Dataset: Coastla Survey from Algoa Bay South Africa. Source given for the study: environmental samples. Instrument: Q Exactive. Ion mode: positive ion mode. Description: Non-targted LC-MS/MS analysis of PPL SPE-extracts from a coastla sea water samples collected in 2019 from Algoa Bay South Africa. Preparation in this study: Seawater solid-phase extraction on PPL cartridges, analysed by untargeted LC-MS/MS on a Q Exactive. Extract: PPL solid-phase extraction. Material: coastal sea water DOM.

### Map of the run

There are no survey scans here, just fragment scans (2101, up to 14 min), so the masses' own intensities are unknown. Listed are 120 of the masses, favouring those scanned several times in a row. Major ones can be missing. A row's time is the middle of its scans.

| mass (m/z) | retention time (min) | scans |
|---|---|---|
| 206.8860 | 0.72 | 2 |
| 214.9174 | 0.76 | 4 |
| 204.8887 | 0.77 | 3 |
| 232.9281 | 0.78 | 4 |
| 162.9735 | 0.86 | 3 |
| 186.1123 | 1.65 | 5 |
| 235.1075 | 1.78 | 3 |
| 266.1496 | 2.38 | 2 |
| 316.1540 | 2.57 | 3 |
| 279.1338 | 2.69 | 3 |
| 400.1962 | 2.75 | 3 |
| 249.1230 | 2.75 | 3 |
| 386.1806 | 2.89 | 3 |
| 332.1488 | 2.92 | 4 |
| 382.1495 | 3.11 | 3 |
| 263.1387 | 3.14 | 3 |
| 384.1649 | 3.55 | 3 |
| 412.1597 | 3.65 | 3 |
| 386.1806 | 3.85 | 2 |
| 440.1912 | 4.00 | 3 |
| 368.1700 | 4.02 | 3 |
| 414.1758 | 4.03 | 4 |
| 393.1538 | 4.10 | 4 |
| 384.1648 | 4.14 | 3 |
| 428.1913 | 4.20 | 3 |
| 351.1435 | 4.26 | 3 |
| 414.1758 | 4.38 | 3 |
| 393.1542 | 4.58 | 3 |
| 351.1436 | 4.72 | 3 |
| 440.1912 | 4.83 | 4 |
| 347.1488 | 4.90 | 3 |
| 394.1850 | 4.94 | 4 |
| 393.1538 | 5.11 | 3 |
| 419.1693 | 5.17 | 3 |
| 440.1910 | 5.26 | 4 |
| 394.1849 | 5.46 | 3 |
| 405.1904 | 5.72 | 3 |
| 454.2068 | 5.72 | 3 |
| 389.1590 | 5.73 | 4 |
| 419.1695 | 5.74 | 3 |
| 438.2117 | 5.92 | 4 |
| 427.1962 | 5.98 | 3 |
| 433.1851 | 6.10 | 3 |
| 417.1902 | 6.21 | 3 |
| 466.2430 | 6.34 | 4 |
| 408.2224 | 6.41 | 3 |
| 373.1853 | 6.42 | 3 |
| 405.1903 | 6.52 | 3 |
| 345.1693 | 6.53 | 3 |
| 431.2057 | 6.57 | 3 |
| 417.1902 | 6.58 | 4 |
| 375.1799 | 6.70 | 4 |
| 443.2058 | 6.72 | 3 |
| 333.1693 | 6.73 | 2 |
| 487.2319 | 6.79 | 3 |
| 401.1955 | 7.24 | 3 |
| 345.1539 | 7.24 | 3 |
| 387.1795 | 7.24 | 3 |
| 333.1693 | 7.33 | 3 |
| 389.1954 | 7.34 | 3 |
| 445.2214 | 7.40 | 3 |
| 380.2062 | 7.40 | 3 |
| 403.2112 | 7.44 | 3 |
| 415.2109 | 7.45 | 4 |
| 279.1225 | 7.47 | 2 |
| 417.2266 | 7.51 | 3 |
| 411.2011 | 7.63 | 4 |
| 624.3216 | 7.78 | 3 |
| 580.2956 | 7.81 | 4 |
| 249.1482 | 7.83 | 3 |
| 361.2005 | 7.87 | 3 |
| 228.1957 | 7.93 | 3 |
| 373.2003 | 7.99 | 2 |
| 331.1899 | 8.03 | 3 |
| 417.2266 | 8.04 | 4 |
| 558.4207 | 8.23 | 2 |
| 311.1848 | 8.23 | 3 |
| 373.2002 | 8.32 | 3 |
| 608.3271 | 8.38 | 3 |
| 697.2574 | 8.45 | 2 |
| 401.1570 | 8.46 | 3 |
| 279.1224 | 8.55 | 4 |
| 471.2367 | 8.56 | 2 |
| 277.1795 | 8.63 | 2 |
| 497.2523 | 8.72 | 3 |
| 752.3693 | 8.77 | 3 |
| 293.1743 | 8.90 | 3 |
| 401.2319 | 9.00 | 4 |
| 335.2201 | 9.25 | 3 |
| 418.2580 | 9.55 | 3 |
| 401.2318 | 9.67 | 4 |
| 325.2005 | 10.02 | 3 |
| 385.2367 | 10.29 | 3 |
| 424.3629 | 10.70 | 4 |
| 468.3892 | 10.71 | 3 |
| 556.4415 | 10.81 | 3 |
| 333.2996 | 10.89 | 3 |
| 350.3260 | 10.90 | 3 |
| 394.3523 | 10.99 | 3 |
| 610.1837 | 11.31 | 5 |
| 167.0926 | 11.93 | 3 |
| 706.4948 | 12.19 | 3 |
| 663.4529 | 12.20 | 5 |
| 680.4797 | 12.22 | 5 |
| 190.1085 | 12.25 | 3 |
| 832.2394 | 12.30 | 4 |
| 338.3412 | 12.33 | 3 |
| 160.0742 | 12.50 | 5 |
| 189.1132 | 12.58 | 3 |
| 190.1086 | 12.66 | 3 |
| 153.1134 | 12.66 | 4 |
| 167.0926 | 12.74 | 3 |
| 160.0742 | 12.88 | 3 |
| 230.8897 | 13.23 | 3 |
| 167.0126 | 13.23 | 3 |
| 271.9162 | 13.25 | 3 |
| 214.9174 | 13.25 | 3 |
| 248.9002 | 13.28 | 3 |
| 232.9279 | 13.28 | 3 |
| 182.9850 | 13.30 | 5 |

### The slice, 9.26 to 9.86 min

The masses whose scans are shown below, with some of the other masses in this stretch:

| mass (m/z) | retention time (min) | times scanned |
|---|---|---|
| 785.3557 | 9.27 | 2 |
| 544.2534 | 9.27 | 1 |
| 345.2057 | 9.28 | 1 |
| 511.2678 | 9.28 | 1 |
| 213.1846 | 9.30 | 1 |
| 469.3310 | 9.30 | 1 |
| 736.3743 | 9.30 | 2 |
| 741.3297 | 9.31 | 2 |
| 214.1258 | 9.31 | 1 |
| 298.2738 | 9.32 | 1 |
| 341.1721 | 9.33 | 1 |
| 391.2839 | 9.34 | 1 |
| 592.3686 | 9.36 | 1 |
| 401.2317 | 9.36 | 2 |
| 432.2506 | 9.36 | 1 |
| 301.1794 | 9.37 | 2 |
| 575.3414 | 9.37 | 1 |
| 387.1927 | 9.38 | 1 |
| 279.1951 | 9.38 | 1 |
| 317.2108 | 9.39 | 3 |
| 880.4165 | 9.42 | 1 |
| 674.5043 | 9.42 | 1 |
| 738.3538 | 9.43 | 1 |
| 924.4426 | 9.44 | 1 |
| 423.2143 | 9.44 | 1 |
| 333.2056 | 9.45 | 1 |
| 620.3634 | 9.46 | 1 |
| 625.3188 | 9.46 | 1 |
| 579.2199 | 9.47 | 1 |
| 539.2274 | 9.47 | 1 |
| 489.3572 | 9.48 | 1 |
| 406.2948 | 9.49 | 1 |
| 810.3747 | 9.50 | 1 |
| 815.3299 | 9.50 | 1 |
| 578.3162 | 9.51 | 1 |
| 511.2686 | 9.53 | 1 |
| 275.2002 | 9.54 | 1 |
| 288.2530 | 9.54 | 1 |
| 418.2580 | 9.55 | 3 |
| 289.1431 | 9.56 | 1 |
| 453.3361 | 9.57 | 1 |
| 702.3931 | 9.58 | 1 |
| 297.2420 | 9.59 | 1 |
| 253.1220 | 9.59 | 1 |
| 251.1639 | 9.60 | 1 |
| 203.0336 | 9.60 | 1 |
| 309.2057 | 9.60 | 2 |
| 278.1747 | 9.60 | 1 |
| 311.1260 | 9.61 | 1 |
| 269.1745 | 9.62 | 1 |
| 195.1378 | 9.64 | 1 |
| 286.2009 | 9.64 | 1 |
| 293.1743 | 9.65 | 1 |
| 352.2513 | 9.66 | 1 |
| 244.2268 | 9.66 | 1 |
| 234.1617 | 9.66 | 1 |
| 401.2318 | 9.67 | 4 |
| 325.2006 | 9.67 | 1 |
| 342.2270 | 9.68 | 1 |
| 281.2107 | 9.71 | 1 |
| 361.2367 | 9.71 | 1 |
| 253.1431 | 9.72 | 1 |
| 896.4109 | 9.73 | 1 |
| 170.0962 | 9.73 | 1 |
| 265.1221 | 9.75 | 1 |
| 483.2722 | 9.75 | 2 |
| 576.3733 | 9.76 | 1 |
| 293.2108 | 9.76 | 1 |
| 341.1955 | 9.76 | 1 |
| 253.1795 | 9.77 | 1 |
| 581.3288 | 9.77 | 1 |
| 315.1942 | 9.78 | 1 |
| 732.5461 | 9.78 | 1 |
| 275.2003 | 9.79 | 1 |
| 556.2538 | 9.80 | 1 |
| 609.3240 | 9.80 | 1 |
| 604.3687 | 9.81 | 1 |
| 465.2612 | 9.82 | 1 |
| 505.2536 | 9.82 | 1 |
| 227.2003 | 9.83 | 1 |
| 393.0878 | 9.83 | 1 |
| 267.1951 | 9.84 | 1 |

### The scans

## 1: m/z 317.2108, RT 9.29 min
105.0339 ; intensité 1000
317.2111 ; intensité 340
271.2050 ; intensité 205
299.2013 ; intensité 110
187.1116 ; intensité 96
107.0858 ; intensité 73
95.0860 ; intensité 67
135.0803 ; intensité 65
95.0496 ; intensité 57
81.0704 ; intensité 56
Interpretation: The ion is C20H29O3+.
Fragment ions: 81.0704: C6H9+; 95.0496: C6H7O+; 95.0860: C7H11+; 105.0339: C7H5O+; 107.0858: C8H11+; 135.0803: C9H11O+; 187.1116: C13H15O+; 299.2013: C20H27O2+ (loss of H2O); 317.2111: C20H29O3+ precursor

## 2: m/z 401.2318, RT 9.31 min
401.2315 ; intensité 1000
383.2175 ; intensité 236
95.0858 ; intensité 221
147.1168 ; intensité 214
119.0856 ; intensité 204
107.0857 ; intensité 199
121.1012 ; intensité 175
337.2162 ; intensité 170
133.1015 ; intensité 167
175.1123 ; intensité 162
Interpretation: The ion is C24H33O5+.
Fragment ions: 95.0858: C7H11+; 107.0857: C8H11+; 119.0856: C9H11+; 121.1012: C9H13+; 133.1015: C10H13+; 147.1168: C11H15+; 175.1123: C12H15O+; 337.2162: C23H29O2+ (loss of CH2O2 + H2O); 401.2315: C24H33O5+ precursor

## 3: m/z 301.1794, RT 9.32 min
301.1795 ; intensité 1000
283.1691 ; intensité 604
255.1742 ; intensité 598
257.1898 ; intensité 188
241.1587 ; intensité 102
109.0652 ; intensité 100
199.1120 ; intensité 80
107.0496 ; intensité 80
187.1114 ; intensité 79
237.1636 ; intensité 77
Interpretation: The ion is C19H25O3+.
Fragment ions: 107.0496: C7H7O+; 109.0652: C7H9O+; 187.1114: C13H15O+; 199.1120: C14H15O+; 237.1636: C18H21+ (loss of CH2O2 + H2O); 241.1587: C17H21O+ (loss of C2H4O2); 255.1742: C18H23O+ (loss of CH2O2); 257.1898: C18H25O+ (loss of CO2); 283.1691: C19H23O2+ (loss of H2O); 301.1795: C19H25O3+ precursor

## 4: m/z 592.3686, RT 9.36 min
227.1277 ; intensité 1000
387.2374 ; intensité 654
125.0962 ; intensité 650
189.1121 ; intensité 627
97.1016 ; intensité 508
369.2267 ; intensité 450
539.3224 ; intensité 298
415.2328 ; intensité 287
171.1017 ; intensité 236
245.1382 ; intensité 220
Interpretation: Likely formula C29H50O11 ([M+NH4]+, ion C29H54NO11+).
Fragment ions: 97.1016: C7H13+; 125.0962: C8H13O+; 171.1017: C9H15O3+; 189.1121: C9H17O4+; 227.1277: C12H19O4+; 245.1382: C12H21O5+; 369.2267: C20H33O6+; 387.2374: C20H35O7+; 415.2328: C21H35O8+; 539.3224: C29H47O9+ (loss of 2 H2O + NH3)

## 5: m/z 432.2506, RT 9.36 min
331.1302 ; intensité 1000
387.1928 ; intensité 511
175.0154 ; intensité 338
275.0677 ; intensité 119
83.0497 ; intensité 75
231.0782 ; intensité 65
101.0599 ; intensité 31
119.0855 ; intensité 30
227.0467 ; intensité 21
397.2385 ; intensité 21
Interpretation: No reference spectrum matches. Tentative formulas, best first: C21H39NO6P+ 0.44. Precursor loses C2H7N to 387.1928. Small ions: 83.0497 C5H7O+.

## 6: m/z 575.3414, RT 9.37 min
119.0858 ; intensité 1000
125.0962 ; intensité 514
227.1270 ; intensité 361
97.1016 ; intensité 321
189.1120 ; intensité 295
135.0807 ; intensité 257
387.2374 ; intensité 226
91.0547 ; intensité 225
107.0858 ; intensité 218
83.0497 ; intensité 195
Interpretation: Elutes with scan 4, and together they fit one molecule, C29H50O11, as [M+NH4]+ there and [M+H]+ here. That would make the ion C29H51O11+.
Fragment ions: 83.0497: C5H7O+; 91.0547: C7H7+; 97.1016: C7H13+; 107.0858: C8H11+; 119.0858: C9H11+; 125.0962: C8H13O+; 135.0807: C9H11O+; 189.1120: C9H17O4+; 387.2374: C20H35O7+

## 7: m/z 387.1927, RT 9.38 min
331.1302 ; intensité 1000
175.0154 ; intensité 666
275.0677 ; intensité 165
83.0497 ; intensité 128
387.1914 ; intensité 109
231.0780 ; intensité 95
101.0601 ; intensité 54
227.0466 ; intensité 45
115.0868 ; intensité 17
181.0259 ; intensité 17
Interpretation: Ion formula probably C21H27N2O5+.
Fragment ions: 83.0497: C5H7O+; 101.0601: C5H9O2+; 275.0677: C13H11N2O5+; 331.1302: C17H19N2O5+ (loss of C4H8); 387.1914: C21H27N2O5+ precursor

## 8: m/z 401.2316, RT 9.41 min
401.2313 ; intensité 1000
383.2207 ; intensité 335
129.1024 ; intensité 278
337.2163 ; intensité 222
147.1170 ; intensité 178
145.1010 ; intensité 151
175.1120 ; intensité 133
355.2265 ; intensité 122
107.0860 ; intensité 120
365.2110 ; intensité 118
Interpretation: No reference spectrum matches. No confident formula. Precursor loses 2 H2O to 365.2110, CH2O2 to 355.2265, CH2O2 + H2O to 337.2163. Small ions: 147.1170 C11H15+, 145.1010 C11H13+, 129.1024 C6H13N2O+, 107.0860 C8H11+.

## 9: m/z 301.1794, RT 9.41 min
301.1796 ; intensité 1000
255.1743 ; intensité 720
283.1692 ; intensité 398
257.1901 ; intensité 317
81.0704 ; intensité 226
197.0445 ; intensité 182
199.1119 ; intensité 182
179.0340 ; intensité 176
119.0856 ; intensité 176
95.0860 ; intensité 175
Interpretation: The ion is C19H25O3+.
Fragment ions: 81.0704: C6H9+; 95.0860: C7H11+; 119.0856: C9H11+; 199.1119: C14H15O+; 255.1743: C18H23O+ (loss of CH2O2); 257.1901: C18H25O+ (loss of CO2); 283.1692: C19H23O2+ (loss of H2O); 301.1796: C19H25O3+ precursor

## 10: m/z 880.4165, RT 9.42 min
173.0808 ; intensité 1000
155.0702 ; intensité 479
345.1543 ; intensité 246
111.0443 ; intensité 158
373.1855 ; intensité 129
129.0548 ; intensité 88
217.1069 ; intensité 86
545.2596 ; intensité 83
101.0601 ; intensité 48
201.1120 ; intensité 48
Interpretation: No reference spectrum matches. No confident formula. Small ions: 155.0702 C8H11O3+, 129.0548 C6H9O3+, 111.0443 C6H7O2+.

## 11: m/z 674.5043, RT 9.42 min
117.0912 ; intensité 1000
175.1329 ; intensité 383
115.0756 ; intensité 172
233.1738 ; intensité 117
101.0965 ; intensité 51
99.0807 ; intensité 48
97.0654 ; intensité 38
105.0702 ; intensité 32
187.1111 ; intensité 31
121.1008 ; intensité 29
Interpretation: Tentatively PPG (11), CC(O)COC(C)COC(C)COC(C)COC(C)COC(C)COC(C)COC(C)COC(C)COC(C)COC(C)CO (C33H68O12, [M+NH4]+).
Possible structures for C33H68O12 [M+NH4]+ (probability): PPG (11), CC(O)COC(C)COC(C)COC(C)COC(C)COC(C)COC(C)COC(C)COC(C)COC(C)COC(C)CO, p=70%; none of these, p=30%
Fragment ions: 99.0807: C6H11O+; 101.0965: C6H13O+; 115.0756: C6H11O2+; 117.0912: C6H13O2+; 175.1329: C9H19O3+

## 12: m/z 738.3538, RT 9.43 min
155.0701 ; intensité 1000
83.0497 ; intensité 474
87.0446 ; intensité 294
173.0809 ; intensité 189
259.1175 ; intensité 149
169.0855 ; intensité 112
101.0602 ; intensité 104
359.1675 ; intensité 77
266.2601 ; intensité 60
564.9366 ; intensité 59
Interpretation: Likely formula C33H52O17 ([M+NH4]+, ion C33H56NO17+).
Fragment ions: 83.0497: C5H7O+; 87.0446: C4H7O2+; 101.0602: C5H9O2+; 155.0701: C8H11O3+; 169.0855: C9H13O3+; 173.0809: C8H13O4+; 259.1175: C12H19O6+

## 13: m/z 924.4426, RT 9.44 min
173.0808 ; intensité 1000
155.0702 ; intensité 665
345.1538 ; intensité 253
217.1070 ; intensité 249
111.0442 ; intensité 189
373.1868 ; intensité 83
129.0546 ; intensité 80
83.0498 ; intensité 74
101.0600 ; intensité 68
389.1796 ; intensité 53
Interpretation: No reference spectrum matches. No confident formula. Small ions: 155.0702 C8H11O3+, 129.0546 C6H9O3+, 111.0442 C6H7O2+, 101.0600 C5H9O2+.

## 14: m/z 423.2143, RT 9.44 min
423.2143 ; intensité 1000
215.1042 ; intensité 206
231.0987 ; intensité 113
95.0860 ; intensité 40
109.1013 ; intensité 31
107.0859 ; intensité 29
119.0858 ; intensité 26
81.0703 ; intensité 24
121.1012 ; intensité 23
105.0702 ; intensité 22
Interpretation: Ion formula probably C24H32NaO5+. Another ion of the same compound would help confirm this.
Fragment ions: 81.0703: C6H9+; 95.0860: C7H11+; 105.0702: C8H9+; 107.0859: C8H11+; 109.1013: C8H13+; 119.0858: C9H11+; 121.1012: C9H13+; 215.1042: C12H16NaO2+; 231.0987: C12H16NaO3+; 423.2143: C24H32NaO5+ precursor

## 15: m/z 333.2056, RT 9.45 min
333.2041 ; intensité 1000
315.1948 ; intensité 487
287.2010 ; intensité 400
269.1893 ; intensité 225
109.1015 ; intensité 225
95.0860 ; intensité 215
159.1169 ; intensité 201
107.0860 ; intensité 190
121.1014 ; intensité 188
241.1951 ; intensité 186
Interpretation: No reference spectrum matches. No confident formula. Precursor loses H2O to 315.1948, CH2O2 to 287.2010, CH2O2 + H2O to 269.1893. Small ions: 159.1169 C12H15+, 121.1014 C9H13+, 109.1015 C8H13+, 107.0860 C8H11+, 95.0860 C7H11+.

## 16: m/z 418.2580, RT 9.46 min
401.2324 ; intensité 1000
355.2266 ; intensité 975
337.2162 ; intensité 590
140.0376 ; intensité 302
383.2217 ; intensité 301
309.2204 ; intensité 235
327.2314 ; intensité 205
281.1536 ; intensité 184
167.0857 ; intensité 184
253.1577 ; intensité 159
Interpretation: Likely formula C24H32O5 ([M+NH4]+, ion C24H36NO5+).
Possible structures for C24H32O5 [M+NH4]+ (probability): CCCCC1=C2CCC=CC2(C2C3=C(CCC2O)C(CCCC)OC3=O)C(=O)O1, p=21%; none of these, p=79%
Fragment ions: 167.0857: C13H11+; 337.2162: C23H29O2+; 355.2266: C23H31O3+ (loss of CH5NO2); 383.2217: C24H31O4+ (loss of H2O + NH3); 401.2324: C24H33O5+ (loss of NH3)

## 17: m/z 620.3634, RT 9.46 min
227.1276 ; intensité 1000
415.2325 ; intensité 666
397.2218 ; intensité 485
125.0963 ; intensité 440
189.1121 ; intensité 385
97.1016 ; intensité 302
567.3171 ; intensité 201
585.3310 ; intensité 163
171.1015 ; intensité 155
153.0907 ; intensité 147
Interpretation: Ion formula probably C30H54NO12+.
Fragment ions: 97.1016: C7H13+; 125.0963: C8H13O+; 153.0907: C9H13O2+; 171.1015: C9H15O3+; 189.1121: C9H17O4+; 227.1276: C12H19O4+; 397.2218: C21H33O7+; 415.2325: C21H35O8+; 567.3171: C30H47O10+ (loss of 2 H2O + NH3)

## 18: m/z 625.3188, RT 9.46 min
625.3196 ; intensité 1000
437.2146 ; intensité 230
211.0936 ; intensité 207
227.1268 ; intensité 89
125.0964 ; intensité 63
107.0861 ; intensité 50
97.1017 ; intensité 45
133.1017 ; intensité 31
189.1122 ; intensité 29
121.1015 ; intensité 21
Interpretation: Ion formula probably C30H50NaO12+.
Fragment ions: 97.1017: C7H13+; 107.0861: C8H11+; 121.1015: C9H13+; 125.0964: C8H13O+; 133.1017: C10H13+; 189.1122: C9H17O4+; 211.0936: C9H16NaO4+; 437.2146: C21H34NaO8+; 625.3196: C30H50NaO12+ precursor

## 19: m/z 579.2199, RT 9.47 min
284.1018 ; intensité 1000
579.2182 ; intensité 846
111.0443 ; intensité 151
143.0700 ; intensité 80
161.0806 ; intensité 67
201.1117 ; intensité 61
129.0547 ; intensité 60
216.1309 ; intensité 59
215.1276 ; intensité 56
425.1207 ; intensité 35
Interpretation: Ion formula probably C30H36NaO10+. Another ion of the same compound would help confirm this.
Fragment ions: 111.0443: C6H7O2+; 129.0547: C6H9O3+; 143.0700: C7H11O3+; 161.0806: C7H13O4+; 201.1117: C10H17O4+; 215.1276: C11H19O4+; 284.1018: C15H17NaO4+•; 579.2182: C30H36NaO10+ precursor

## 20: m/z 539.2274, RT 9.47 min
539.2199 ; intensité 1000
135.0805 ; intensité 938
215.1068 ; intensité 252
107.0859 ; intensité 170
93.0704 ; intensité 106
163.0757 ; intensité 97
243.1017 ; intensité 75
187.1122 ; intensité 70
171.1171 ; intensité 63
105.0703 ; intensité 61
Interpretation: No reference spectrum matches. Tentative formulas, best first: C30H35O9+ 0.86. If C30H35O9+: assigned product ions: 243.1017 C15H15O3+, 215.1068 C14H15O2+, 187.1122 C13H15O+, 171.1171 C13H15+, 163.0757 C10H11O2+, 135.0805 C9H11O+, 107.0859 C8H11+, 105.0703 C8H9+, 93.0704 C7H9+.

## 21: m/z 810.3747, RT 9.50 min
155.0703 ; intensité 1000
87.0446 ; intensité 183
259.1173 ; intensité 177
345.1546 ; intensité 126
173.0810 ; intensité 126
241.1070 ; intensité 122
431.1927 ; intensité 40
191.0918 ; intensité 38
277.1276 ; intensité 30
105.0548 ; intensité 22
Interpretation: Likely CC(O)CC(=O)OC(C)CC(=O)OC(C)CC(=O)OC(C)CC(=O)OC(C)CC(=O)OC(C)CC(=O)OC(C)CC(=O)OC(C)CC(=O)OC(C)CC(=O)O (C36H56O19, [M+NH4]+).
Possible structures for C36H56O19 [M+NH4]+ (probability): CC(O)CC(=O)OC(C)CC(=O)OC(C)CC(=O)OC(C)CC(=O)OC(C)CC(=O)OC(C)CC(=O)OC(C)CC(=O)OC(C)CC(=O)OC(C)CC(=O)O, p=75%; none of these, p=25%
Fragment ions: 87.0446: C4H7O2+; 155.0703: C8H11O3+; 173.0810: C8H13O4+; 241.1070: C12H17O5+; 259.1173: C12H19O6+; 345.1546: C16H25O8+

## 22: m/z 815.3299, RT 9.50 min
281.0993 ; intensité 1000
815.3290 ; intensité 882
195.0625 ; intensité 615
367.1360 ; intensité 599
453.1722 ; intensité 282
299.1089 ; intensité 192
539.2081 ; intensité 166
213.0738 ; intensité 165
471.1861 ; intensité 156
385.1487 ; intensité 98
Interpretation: Comes out with scan 21, and together they fit one molecule, C36H56O19, as [M+NH4]+ there and [M+Na]+ here. Likely CC(O)CC(=O)OC(C)CC(=O)OC(C)CC(=O)OC(C)CC(=O)OC(C)CC(=O)OC(C)CC(=O)OC(C)CC(=O)OC(C)CC(=O)OC(C)CC(=O)O (C36H56O19, [M+Na]+).
Possible structures for C36H56O19 [M+Na]+ (probability): CC(O)CC(=O)OC(C)CC(=O)OC(C)CC(=O)OC(C)CC(=O)OC(C)CC(=O)OC(C)CC(=O)OC(C)CC(=O)OC(C)CC(=O)OC(C)CC(=O)O, p=79%; none of these, p=21%
Fragment ions: 195.0625: C8H12NaO4+; 213.0738: C8H14NaO5+; 281.0993: C12H18NaO6+; 367.1360: C16H24NaO8+; 385.1487: C16H26NaO9+; 471.1861: C22H31O11+; 815.3290: C36H56NaO19+ precursor

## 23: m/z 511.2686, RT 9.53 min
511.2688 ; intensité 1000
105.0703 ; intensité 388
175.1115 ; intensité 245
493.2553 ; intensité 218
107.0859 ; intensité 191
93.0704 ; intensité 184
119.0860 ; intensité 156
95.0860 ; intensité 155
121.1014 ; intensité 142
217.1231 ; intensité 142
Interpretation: Ion formula probably C30H39O7+.
Fragment ions: 93.0704: C7H9+; 95.0860: C7H11+; 105.0703: C8H9+; 107.0859: C8H11+; 119.0860: C9H11+; 121.1014: C9H13+; 175.1115: C12H15O+; 217.1231: C14H17O2+; 511.2688: C30H39O7+ precursor

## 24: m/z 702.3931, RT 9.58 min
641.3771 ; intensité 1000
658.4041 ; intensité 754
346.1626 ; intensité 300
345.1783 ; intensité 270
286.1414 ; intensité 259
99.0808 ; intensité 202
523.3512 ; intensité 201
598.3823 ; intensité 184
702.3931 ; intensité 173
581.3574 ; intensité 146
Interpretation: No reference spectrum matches. No confident formula. Precursor loses CO2 to 658.4041. Small ions: 99.0808 C6H11O+.

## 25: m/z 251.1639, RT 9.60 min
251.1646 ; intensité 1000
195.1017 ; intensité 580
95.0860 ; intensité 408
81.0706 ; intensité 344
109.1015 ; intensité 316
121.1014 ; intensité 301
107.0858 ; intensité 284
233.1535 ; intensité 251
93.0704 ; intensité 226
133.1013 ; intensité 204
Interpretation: Likely formula C15H22O3 ([M+H]+, ion C15H23O3+).
Fragment ions: 81.0706: C6H9+; 93.0704: C7H9+; 95.0860: C7H11+; 107.0858: C8H11+; 109.1015: C8H13+; 121.1014: C9H13+; 133.1013: C10H13+; 195.1017: C11H15O3+ (loss of C4H8); 233.1535: C15H21O2+ (loss of H2O); 251.1646: C15H23O3+ precursor

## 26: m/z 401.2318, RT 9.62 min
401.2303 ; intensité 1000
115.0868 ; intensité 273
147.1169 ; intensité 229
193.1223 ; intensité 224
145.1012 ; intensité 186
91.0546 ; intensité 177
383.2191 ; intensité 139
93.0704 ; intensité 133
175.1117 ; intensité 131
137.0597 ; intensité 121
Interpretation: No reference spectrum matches. No confident formula. Small ions: 147.1169 C11H15+, 145.1012 C11H13+, 115.0868 C5H11N2O+, 93.0704 C7H9+, 91.0546 C7H7+. Commonly read as 91.0546 (benzyl or tropylium), though other structures fit.

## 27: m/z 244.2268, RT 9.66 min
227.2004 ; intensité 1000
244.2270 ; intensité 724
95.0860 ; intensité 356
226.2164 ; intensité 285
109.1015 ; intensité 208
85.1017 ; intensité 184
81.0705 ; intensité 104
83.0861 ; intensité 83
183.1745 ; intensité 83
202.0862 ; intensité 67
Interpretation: [M+H]+ of C14H29NO2; a weak lead is N-lauroylethanolamine, CCCCCCCCCCCC(=O)NCCO or something close to it.
Fragment ions: 81.0705: C6H9+; 83.0861: C6H11+; 85.1017: C6H13+; 95.0860: C7H11+; 109.1015: C8H13+; 183.1745: C12H23O+ (loss of C2H7NO); 226.2164: C14H28NO+ (loss of H2O); 227.2004: C14H27O2+ (loss of NH3); 244.2270: C14H30NO2+ precursor

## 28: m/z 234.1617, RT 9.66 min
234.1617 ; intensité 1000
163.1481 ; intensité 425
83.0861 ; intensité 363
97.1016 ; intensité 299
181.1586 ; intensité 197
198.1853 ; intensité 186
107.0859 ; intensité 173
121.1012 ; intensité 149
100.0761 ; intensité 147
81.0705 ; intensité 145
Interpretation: Ion formula probably C12H25ClNO+.
Fragment ions: 81.0705: C6H9+; 83.0861: C6H11+; 97.1016: C7H13+; 100.0761: C5H10NO+; 107.0859: C8H11+; 121.1012: C9H13+; 198.1853: C12H24NO+ (loss of HCl); 234.1617: C12H25ClNO+ precursor

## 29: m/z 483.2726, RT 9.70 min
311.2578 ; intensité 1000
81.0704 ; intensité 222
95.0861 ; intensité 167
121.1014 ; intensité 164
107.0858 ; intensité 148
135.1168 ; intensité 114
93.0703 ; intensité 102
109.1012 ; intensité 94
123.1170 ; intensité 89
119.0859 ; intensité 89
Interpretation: Likely formula C22H43O9P ([M+H]+, ion C22H44O9P+). Likely class: Glycerophospholipids.
Fragment ions: 81.0704: C6H9+; 93.0703: C7H9+; 95.0861: C7H11+; 107.0858: C8H11+; 109.1012: C8H13+; 119.0859: C9H11+; 121.1014: C9H13+; 123.1170: C9H15+; 135.1168: C10H15+; 311.2578: C19H35O3+

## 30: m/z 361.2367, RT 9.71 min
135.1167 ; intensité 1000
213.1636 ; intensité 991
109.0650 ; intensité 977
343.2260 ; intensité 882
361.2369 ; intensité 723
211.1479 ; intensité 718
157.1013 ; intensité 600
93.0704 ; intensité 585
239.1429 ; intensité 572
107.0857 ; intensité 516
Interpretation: The ion is C22H33O4+.
Fragment ions: 93.0704: C7H9+; 107.0857: C8H11+; 109.0650: C7H9O+; 135.1167: C10H15+; 157.1013: C12H13+; 211.1479: C16H19+; 213.1636: C16H21+; 361.2369: C22H33O4+ precursor

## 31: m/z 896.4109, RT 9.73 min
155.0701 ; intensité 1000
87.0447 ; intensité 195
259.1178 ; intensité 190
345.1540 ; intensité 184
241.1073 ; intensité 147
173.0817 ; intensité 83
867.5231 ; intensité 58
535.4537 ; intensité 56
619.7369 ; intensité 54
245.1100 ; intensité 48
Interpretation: Tentatively CC(O)CC(=O)OC(C)CC(=O)OC(C)CC(=O)OC(C)CC(=O)OC(C)CC(=O)OC(C)CC(=O)OC(C)CC(=O)OC(C)CC(=O)OC(C)CC(=O)OC(C)CC(=O)O (C40H62O21, [M+NH4]+).
Possible structures for C40H62O21 [M+NH4]+ (probability): CC(O)CC(=O)OC(C)CC(=O)OC(C)CC(=O)OC(C)CC(=O)OC(C)CC(=O)OC(C)CC(=O)OC(C)CC(=O)OC(C)CC(=O)OC(C)CC(=O)OC(C)CC(=O)O, p=70%; none of these, p=30%
Fragment ions: 87.0447: C4H7O2+; 155.0701: C8H11O3+; 173.0817: C8H13O4+; 241.1073: C12H17O5+; 259.1178: C12H19O6+; 345.1540: C16H25O8+

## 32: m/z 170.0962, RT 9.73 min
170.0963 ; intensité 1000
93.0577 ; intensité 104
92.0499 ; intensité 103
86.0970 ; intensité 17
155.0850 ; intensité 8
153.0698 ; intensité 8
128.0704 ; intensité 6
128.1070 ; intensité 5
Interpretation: The ion is C12H12N+.
Fragment ions: 92.0499: C6H6N+ (loss of C6H6); 93.0577: C6H7N+•; 153.0698: C12H9+ (loss of NH3); 170.0963: C12H12N+ precursor

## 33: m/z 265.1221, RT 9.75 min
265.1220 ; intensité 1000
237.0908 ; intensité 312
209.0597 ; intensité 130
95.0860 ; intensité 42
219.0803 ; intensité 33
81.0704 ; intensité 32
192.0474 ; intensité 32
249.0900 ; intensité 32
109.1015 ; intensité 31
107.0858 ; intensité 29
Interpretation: The ion is C18H17O2+.
Fragment ions: 81.0704: C6H9+; 95.0860: C7H11+; 107.0858: C8H11+; 209.0597: C14H9O2+ (loss of C4H8); 219.0803: C16H11O+ (loss of C2H6O); 237.0908: C16H13O2+ (loss of C2H4); 265.1220: C18H17O2+ precursor

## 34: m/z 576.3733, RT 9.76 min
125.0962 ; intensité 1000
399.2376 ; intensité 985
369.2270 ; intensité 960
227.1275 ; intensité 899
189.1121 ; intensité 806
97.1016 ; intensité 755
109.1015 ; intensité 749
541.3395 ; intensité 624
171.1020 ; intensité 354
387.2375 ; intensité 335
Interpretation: Ion formula probably C29H54NO10+.
Fragment ions: 97.1016: C7H13+; 109.1015: C8H13+; 125.0962: C8H13O+; 171.1020: C9H15O3+; 189.1121: C9H17O4+; 227.1275: C12H19O4+; 369.2270: C20H33O6+; 387.2375: C20H35O7+; 399.2376: C21H35O7+; 541.3395: C29H49O9+ (loss of H2O + NH3)

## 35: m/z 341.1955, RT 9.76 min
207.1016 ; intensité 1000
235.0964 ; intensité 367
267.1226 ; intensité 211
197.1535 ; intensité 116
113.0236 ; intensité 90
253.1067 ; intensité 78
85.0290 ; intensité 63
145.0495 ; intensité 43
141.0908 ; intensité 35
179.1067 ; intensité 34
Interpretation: Likely formula C18H28O6 ([M+H]+, ion C18H29O6+).
Fragment ions: 85.0290: C4H5O2+; 113.0236: C5H5O3+; 145.0495: C6H9O4+; 197.1535: C12H21O2+; 207.1016: C12H15O3+; 253.1067: C13H17O5+ (loss of C5H12O); 267.1226: C14H19O5+ (loss of C4H10O)

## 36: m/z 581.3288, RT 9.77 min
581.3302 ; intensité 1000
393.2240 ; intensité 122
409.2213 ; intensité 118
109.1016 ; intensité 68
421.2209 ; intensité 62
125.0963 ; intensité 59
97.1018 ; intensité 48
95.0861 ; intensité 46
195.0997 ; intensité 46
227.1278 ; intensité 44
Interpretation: The ion is C29H50NaO10+. Another ion of the same compound would help confirm this.
Fragment ions: 95.0861: C7H11+; 97.1018: C7H13+; 109.1016: C8H13+; 125.0963: C8H13O+; 195.0997: C9H16NaO3+; 227.1278: C12H19O4+; 409.2213: C20H34NaO7+; 421.2209: C21H34NaO7+; 581.3302: C29H50NaO10+ precursor

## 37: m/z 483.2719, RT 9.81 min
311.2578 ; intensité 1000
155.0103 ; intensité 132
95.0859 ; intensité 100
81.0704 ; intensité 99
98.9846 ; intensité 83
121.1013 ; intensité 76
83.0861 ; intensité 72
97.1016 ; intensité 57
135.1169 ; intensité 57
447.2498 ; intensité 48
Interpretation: Likely formula C22H43O9P ([M+H]+, ion C22H44O9P+).
Fragment ions: 81.0704: C6H9+; 83.0861: C6H11+; 95.0859: C7H11+; 97.1016: C7H13+; 98.9846: H4O4P+; 121.1013: C9H13+; 135.1169: C10H15+; 155.0103: C3H8O5P+; 311.2578: C19H35O3+

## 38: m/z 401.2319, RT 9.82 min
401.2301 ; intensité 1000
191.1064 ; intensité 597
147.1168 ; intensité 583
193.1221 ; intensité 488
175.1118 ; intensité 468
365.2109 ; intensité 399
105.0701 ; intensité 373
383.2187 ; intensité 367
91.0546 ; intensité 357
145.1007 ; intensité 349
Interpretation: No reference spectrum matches. No confident formula. Precursor loses 2 H2O to 365.2109. Small ions: 147.1168 C11H15+, 105.0701 C8H9+, 91.0546 C7H7+. Commonly read as 91.0546 (benzyl or tropylium), though other structures fit.

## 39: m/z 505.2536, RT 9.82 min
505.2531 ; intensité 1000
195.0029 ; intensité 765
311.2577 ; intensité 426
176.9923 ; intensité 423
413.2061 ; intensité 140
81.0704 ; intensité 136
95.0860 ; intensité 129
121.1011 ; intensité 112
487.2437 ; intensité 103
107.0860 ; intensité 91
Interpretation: Elutes with scan 29, and together they fit one molecule, C22H43O9P, as [M+H]+ there and [M+Na]+ here. [M+Na]+ of LPG 16:1, C22H43O9P.
Fragment ions: 81.0704: C6H9+; 95.0860: C7H11+; 107.0860: C8H11+; 121.1011: C9H13+; 176.9923: C3H7NaO5P+; 195.0029: C3H9NaO6P+; 311.2577: C19H35O3+; 413.2061: C19H35NaO6P+ (loss of C3H8O3); 487.2437: C22H41NaO8P+ (loss of H2O); 505.2531: C22H43NaO9P+ precursor

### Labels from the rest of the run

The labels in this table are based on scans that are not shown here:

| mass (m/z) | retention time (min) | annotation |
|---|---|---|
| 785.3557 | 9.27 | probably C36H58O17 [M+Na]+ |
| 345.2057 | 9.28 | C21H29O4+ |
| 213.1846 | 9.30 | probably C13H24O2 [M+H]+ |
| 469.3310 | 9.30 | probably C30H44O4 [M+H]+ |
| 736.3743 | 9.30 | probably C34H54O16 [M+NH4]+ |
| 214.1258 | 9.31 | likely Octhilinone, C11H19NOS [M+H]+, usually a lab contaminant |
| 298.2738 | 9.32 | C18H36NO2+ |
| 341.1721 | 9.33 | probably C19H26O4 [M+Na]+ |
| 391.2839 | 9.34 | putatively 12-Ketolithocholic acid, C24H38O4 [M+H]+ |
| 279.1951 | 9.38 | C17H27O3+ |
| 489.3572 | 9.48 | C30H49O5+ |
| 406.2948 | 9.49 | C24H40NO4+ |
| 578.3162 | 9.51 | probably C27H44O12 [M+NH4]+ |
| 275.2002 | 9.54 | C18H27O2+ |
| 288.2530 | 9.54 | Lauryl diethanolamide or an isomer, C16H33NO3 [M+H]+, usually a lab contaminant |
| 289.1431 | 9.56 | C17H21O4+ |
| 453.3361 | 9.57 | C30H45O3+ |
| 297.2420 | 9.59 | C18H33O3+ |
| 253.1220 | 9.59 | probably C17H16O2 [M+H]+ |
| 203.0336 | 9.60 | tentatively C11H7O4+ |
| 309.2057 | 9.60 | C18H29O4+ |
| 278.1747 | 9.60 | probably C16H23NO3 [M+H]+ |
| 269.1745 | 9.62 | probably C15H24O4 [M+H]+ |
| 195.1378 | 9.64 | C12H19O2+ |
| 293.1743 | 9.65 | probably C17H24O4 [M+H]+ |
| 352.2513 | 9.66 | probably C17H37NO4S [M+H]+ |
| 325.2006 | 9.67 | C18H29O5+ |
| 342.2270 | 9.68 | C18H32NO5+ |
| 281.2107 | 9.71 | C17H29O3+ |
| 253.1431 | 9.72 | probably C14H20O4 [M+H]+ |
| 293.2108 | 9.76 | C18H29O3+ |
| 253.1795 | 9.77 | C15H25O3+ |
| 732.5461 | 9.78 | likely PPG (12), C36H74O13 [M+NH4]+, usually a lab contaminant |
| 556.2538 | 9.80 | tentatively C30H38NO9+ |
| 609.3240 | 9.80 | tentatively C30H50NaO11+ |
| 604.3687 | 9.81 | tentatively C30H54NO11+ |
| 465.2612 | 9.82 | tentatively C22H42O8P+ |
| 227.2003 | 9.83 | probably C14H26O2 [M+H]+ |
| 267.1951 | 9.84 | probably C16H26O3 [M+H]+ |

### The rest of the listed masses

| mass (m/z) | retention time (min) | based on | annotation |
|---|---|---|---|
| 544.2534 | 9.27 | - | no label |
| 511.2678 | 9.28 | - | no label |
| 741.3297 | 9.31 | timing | probably [M+Na]+ of the molecule that gives 736.3743 (C34H54O16) |
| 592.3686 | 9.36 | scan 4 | probably C29H50O11 [M+NH4]+ |
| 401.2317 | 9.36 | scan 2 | C24H33O5+ |
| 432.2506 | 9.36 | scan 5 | no label |
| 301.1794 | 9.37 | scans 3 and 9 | C19H25O3+ |
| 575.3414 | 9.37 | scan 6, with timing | probably [M+H]+ of the molecule that gives 592.3686 (C29H50O11) |
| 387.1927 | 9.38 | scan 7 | tentatively C21H27N2O5+ |
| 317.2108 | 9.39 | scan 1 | C20H29O3+ |
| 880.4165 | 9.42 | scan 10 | no label |
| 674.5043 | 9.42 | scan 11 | tentatively PPG (11), C33H68O12 [M+NH4]+, usually a lab contaminant |
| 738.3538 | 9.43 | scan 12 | probably C33H52O17 [M+NH4]+ |
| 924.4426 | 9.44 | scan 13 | no label |
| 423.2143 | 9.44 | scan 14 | tentatively C24H32NaO5+ |
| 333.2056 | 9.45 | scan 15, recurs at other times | no label (perhaps background, or a peak's tail) |
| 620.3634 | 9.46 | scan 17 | tentatively C30H54NO12+ |
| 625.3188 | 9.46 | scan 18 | tentatively C30H50NaO12+ |
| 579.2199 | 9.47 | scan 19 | tentatively C30H36NaO10+ |
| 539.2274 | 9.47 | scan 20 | no label |
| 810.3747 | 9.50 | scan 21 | likely CC(O)CC(=O)OC(C)CC(=O)OC(C)CC(=O)OC(C)CC(=O)OC(C)CC(=O)OC(C)CC(=O)OC(C)CC(=O)OC(C)CC(=O)OC(C)CC(=O)O, C36H56O19 [M+NH4]+, usually a lab contaminant |
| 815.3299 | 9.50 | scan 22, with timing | probably [M+Na]+ of the molecule that gives 810.3747 (C36H56O19), usually a lab contaminant |
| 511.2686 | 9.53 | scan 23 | tentatively C30H39O7+ |
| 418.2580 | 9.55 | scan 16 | probably C24H32O5 [M+NH4]+ |
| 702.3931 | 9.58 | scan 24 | no label |
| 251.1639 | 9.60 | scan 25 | probably C15H22O3 [M+H]+ |
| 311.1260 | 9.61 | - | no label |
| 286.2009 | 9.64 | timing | probably [M+NH4]+ of the molecule that gives 269.1745 (C15H24O4) |
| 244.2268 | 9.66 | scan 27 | tentatively N-lauroylethanolamine or an isomer, C14H29NO2 [M+H]+ |
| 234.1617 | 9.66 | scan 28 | tentatively C12H25ClNO+ |
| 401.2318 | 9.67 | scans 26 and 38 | no label |
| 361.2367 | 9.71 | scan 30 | C22H33O4+ |
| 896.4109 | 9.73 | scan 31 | tentatively CC(O)CC(=O)OC(C)CC(=O)OC(C)CC(=O)OC(C)CC(=O)OC(C)CC(=O)OC(C)CC(=O)OC(C)CC(=O)OC(C)CC(=O)OC(C)CC(=O)OC(C)CC(=O)O, C40H62O21 [M+NH4]+ |
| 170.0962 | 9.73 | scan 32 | C12H12N+ |
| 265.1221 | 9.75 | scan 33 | C18H17O2+ |
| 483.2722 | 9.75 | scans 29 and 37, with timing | probably [M+H]+ of the molecule that gives 505.2536 (LPG 16:1) |
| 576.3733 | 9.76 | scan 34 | tentatively C29H54NO10+ |
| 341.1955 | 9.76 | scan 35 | probably C18H28O6 [M+H]+ |
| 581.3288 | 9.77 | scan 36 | probably C29H50NaO10+ |
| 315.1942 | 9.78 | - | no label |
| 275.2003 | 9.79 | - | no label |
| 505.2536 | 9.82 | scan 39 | LPG 16:1, C22H43O9P [M+Na]+ |
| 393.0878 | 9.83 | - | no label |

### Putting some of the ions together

- At 9.30 min, 2 masses probably come from one molecule, C34H54O16: 736.3743 [M+NH4]+ and 741.3297 [M+Na]+.
- At 9.36 min, 2 masses probably come from one molecule, C29H50O11: 592.3686 [M+NH4]+ and 575.3414 [M+H]+.
- At 9.50 min, 2 masses probably come from one molecule, likely CC(O)CC(=O)OC(C)CC(=O)OC(C)CC(=O)OC(C)CC(=O)OC(C)CC(=O)OC(C)CC(=O)OC(C)CC(=O)OC(C)CC(=O)OC(C)CC(=O)O (C36H56O19), usually a lab contaminant: 810.3747 [M+NH4]+ and 815.3299 [M+Na]+.
- At 9.62 min, 2 masses probably come from one molecule, C15H24O4: 269.1745 [M+H]+ and 286.2009 [M+NH4]+.
- At 9.82 min, 2 masses probably come from one molecule, LPG 16:1 (C22H43O9P): 505.2536 [M+Na]+ and 483.2722 [M+H]+.